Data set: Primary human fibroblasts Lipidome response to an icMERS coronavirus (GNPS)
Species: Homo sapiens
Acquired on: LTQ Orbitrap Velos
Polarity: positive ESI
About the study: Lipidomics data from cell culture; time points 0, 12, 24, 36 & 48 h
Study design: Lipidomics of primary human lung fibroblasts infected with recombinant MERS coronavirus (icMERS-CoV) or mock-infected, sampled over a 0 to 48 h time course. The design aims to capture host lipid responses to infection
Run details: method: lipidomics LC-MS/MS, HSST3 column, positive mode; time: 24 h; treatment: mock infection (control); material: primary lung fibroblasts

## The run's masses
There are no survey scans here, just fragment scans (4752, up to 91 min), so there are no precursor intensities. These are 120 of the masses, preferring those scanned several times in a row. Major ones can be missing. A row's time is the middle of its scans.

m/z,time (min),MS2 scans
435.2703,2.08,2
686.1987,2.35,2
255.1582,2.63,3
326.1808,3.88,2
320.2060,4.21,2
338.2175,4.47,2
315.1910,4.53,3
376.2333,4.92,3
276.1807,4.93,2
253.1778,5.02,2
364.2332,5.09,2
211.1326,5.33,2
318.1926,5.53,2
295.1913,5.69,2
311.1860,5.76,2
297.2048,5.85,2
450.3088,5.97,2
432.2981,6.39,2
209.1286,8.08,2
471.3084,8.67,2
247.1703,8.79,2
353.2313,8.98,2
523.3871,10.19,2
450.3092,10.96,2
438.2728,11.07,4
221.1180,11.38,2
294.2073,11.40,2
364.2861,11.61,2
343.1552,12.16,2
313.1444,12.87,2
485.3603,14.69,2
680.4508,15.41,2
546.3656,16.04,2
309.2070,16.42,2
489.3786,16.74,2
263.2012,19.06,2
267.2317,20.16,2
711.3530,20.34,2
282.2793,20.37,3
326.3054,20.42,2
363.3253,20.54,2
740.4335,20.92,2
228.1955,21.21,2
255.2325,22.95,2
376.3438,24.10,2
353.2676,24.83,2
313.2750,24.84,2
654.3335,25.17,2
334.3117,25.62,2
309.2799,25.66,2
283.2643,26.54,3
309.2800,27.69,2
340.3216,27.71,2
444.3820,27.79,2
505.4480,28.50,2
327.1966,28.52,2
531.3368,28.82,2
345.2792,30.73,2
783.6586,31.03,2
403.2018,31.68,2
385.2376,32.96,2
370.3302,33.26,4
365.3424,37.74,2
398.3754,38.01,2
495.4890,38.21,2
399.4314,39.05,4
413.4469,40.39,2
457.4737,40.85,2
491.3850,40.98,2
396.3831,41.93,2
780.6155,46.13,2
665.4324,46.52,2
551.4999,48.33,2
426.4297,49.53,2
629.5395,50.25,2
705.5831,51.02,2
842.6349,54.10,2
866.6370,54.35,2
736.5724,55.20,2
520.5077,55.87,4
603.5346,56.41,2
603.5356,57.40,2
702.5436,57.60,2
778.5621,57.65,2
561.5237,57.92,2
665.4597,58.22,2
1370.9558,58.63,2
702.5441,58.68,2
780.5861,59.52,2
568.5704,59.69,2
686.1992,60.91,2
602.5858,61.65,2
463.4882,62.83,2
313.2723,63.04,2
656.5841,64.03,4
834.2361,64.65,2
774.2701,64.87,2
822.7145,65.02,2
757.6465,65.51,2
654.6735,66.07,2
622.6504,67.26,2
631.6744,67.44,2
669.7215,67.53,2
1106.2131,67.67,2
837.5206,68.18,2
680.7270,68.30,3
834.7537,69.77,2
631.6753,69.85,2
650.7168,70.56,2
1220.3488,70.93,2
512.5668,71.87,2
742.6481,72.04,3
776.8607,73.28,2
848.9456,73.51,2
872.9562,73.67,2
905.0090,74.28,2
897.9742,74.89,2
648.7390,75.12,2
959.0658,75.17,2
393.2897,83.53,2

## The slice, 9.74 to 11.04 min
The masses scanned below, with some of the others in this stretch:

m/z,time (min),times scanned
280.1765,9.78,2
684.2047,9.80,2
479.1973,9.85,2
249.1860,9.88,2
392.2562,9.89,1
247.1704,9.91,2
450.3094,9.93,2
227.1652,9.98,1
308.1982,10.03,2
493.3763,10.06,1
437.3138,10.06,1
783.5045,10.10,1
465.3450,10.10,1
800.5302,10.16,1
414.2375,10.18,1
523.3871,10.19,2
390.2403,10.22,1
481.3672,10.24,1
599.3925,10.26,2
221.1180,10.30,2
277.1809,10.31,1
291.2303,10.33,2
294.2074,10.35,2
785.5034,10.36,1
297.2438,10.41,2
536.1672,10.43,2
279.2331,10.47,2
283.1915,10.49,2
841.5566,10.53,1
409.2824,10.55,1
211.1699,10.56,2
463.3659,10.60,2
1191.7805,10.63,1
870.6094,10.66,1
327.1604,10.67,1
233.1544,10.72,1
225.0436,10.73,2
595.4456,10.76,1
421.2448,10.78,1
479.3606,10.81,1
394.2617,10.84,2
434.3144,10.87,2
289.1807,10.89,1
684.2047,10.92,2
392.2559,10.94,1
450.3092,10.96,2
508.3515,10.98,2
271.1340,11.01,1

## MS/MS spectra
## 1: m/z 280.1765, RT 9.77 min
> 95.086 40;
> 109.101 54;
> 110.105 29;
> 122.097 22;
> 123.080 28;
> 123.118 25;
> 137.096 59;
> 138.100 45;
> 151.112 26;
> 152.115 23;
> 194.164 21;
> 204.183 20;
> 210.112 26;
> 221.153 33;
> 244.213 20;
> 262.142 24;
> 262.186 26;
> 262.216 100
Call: By mass alone: 122.097 C8H12N+, 109.101 C8H13+, 95.086 C7H11+. No confident formula. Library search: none.

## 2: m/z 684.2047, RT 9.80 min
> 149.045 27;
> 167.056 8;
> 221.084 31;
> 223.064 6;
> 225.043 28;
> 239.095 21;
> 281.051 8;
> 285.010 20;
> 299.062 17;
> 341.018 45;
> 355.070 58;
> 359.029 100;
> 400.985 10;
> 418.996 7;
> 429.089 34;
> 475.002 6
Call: Reads as siloxane background ion.

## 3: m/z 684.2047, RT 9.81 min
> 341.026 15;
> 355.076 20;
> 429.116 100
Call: Reads as siloxane background ion. A better scan would help confirm this.

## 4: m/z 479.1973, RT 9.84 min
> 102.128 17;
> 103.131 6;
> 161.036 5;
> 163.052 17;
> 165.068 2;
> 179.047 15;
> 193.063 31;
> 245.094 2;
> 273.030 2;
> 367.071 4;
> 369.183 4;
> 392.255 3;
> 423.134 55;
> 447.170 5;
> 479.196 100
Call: Ion formula probably C21H37O8P2+.
Peaks:
479.196 = C21H37O8P2+ precursor
447.170 = C20H33O7P2+ (CH4O lost)
423.134 = C17H29O8P2+ (C4H8 lost)
369.183 = C19H30O5P+
367.071 = C13H21O8P2+
273.030 = C7H15O7P2+
245.094 = C11H18O4P+
193.063 = C7H14O4P+
179.047 = C6H12O4P+
165.068 = C6H14O3P+
163.052 = C6H12O3P+
161.036 = C6H10O3P+

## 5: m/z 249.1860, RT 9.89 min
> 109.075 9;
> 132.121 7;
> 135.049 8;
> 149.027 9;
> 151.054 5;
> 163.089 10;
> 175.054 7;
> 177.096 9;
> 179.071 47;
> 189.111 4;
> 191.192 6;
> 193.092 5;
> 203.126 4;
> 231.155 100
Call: Ion formula C16H25O2+; adduct and structure open. A better scan would help confirm this. Much of the strong signal is not assigned to this ion.

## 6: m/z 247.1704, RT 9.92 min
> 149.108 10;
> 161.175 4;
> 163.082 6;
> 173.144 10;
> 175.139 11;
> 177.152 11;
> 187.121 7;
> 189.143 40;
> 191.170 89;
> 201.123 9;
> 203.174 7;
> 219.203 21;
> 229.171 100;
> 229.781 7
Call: Ion formula C16H23O2+; adduct and structure open. A better scan would help confirm this. Much of the strong signal is not assigned to this ion.

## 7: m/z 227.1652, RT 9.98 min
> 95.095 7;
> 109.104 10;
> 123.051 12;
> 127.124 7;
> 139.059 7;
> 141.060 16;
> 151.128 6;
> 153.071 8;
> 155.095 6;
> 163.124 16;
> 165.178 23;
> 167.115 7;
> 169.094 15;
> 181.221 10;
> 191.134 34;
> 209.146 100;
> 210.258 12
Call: Ion formula probably C13H23O3+. A better scan would help confirm this. Much of the strong signal is not assigned to this ion.

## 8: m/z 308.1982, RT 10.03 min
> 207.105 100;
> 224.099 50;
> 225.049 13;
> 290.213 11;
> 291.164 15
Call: C16H26N3O3+; most likely C16H25N3O3 as [M+H]+. No structure assigned. A better scan would help confirm this.

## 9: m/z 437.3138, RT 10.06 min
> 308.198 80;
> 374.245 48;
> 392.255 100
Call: Ion formula probably C23H41N4O4+.
Peaks:
392.255 = C21H34N3O4+ (C2H7N lost)
374.245 = C21H32N3O3+
308.198 = C16H26N3O3+

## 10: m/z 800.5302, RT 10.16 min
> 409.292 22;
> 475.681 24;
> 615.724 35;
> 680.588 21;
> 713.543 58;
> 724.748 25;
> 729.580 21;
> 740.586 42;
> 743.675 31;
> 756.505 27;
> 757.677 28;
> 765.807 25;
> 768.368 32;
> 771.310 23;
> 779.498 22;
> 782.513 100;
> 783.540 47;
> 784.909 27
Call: Ion formula probably C42H70N7O8+. Another ion of the same compound would help confirm this. Much of the strong signal is not assigned to this ion.

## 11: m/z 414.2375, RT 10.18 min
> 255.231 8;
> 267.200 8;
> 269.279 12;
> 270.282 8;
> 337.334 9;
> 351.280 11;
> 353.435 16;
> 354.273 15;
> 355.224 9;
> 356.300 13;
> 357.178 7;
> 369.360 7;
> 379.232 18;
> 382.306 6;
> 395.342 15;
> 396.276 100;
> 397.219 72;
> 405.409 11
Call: Ion formula probably C21H33N3NaO4+. Another ion of the same compound would help confirm this.

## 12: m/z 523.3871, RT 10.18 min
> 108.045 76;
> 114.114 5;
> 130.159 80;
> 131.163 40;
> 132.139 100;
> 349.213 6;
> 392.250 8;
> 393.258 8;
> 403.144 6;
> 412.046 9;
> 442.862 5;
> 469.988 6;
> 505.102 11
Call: By mass alone: 132.139 C7H18NO+, 130.159 C8H20N+. No confident formula. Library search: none.

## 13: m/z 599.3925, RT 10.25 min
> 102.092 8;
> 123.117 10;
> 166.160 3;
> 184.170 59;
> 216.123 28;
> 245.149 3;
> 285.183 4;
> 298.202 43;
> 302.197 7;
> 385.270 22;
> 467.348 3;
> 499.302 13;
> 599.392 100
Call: By mass alone: 166.160 C11H20N+, 123.117 C9H15+. No confident formula. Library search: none.

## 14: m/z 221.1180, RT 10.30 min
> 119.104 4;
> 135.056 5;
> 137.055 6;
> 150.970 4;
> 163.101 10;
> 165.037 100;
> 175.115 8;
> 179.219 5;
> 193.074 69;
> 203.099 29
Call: Ion formula C13H17O3+; adduct and structure open. A better scan would help confirm this. Much of the strong signal is not assigned to this ion.

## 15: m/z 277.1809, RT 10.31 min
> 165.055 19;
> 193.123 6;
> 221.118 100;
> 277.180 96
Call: C17H25O3+; most likely C17H24O3 as [M+H]+. No structure assigned.
Peaks:
277.180 = C17H25O3+ precursor
221.118 = C13H17O3+ (C4H8 lost)
193.123 = C12H17O2+ (C5H8O lost)
165.055 = C9H9O3+

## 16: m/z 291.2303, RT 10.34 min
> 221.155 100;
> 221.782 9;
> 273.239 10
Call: Formula candidates: C19H31O2+ 0.33. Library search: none.

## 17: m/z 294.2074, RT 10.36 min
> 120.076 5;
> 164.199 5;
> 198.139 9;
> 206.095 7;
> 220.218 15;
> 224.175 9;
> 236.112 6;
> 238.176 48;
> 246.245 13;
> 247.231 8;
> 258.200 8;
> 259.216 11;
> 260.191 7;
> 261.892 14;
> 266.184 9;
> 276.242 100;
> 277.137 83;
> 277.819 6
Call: Elutes with scan 15, and the two masses fit one molecule, C17H24O3, as [M+H]+ there and [M+NH4]+ here. So this ion is probably C17H28NO3+.

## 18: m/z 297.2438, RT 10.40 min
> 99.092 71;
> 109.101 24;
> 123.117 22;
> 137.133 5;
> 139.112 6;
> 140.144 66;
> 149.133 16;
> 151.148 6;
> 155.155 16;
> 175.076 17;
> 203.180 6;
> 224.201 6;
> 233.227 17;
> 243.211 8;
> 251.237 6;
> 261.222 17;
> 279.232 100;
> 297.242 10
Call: Ion formula C18H33O3+; adduct and structure open.
Peaks:
297.242 = C18H33O3+ precursor
279.232 = C18H31O2+ (H2O lost)
261.222 = C18H29O+ (2 H2O lost)
251.237 = C17H31O+ (CH2O2 lost)
243.211 = C18H27+ (3 H2O lost)
233.227 = C17H29+ (CH2O2 + H2O lost)
203.180 = C15H23+
151.148 = C11H19+
149.133 = C11H17+
139.112 = C9H15O+
137.133 = C10H17+
123.117 = C9H15+
109.101 = C8H13+

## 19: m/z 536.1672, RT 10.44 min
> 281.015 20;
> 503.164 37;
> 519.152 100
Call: Reads as siloxane background ion. A better scan would help confirm this.

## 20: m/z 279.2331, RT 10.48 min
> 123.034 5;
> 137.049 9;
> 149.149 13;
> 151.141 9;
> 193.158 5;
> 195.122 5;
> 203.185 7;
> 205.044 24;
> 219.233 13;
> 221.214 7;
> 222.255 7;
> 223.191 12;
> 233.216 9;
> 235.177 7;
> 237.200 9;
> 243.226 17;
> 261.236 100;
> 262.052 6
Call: Ion formula C18H31O2+; adduct and structure open. A better scan would help confirm this. Much of the strong signal is not assigned to this ion.

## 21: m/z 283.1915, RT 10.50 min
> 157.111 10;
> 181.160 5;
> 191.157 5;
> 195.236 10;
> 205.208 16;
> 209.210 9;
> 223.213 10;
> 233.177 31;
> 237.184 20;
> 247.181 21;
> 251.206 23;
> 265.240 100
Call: Ion formula probably C16H27O4+. A better scan would help confirm this. Much of the strong signal is not assigned to this ion.

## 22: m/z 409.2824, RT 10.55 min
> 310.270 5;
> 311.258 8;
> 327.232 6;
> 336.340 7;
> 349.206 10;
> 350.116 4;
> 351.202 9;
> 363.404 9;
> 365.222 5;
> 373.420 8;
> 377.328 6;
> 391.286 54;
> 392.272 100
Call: Ion formula probably C21H37N4O4+. Another ion of the same compound would help confirm this. Much of the strong signal is not assigned to this ion.

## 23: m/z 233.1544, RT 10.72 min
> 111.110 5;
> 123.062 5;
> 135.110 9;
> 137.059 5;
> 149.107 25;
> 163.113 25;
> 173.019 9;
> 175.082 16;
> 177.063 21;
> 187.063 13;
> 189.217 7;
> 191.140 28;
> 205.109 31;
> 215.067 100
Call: Ion formula C15H21O2+; adduct and structure open. A better scan would help confirm this. Much of the strong signal is not assigned to this ion.

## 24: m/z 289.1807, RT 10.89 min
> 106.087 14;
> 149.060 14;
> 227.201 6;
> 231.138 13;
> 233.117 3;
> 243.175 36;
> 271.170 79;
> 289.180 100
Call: C18H25O3+; most likely C18H24O3 as [M+H]+. No structure assigned.
Peaks:
289.180 = C18H25O3+ precursor
271.170 = C18H23O2+ (H2O lost)
243.175 = C17H23O+ (CH2O2 lost)
233.117 = C14H17O3+ (C4H8 lost)
231.138 = C15H19O2+ (C3H6O lost)
149.060 = C9H9O2+

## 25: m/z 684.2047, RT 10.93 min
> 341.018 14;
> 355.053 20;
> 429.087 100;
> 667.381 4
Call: Reads as siloxane background ion. A better scan would help confirm this.

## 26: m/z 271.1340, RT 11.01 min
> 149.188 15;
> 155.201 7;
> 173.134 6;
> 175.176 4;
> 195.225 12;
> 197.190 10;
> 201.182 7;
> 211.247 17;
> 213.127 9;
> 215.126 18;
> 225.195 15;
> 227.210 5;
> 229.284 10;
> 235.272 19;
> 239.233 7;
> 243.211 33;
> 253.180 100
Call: Ion formula C17H19O3+; adduct and structure open. A better scan would help confirm this. Much of the strong signal is not assigned to this ion.

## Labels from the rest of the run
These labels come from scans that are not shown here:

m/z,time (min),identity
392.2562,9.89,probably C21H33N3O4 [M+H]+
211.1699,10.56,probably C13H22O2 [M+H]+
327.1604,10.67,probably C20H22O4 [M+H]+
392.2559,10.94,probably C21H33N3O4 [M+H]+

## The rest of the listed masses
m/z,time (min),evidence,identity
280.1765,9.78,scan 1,unknown
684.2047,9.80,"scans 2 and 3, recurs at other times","probably a siloxane background ion (perhaps background, or a peak's tail)"
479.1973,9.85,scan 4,tentatively C21H37O8P2+
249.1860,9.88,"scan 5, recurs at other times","probably C16H25O2+ (the spectrum may be mixed) (perhaps background, or a peak's tail)"
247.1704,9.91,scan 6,probably C16H23O2+ (the spectrum may be mixed)
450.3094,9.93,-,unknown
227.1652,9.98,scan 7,tentatively C13H23O3+ (the spectrum may be mixed)
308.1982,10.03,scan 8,probably C16H25N3O3 [M+H]+
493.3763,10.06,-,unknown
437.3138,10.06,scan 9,tentatively C23H41N4O4+
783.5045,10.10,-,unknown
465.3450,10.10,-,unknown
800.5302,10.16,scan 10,tentatively C42H70N7O8+ (the spectrum may be mixed)
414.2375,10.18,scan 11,tentatively C21H33N3NaO4+
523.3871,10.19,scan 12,unknown
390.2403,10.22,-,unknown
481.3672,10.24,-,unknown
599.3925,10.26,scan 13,unknown
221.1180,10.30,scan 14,probably C13H17O3+ (the spectrum may be mixed)
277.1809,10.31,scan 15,probably C17H24O3 [M+H]+
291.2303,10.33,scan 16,unknown
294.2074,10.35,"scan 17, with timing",probably [M+NH4]+ of the molecule that gives 277.1809 (C17H24O3)
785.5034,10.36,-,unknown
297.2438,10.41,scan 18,C18H33O3+
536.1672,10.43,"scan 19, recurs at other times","probably a siloxane background ion (perhaps background, or a peak's tail)"
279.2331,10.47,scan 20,probably C18H31O2+ (the spectrum may be mixed)
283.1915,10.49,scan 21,tentatively C16H27O4+ (the spectrum may be mixed)
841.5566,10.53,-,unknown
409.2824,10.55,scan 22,tentatively C21H37N4O4+ (the spectrum may be mixed)
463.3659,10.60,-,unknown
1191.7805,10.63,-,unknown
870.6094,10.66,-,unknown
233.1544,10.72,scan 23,probably C15H21O2+ (the spectrum may be mixed)
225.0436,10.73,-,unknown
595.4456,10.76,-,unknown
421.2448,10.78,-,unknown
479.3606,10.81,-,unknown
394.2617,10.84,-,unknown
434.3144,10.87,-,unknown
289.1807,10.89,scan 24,probably C18H24O3 [M+H]+
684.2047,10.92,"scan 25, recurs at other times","probably a siloxane background ion (perhaps background, or a peak's tail)"
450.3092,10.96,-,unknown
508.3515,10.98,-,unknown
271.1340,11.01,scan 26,probably C17H19O3+ (the spectrum may be mixed)

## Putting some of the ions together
- At 10.31 min, 2 masses probably come from one molecule, C17H24O3: 277.1809 [M+H]+ and 294.2074 [M+NH4]+.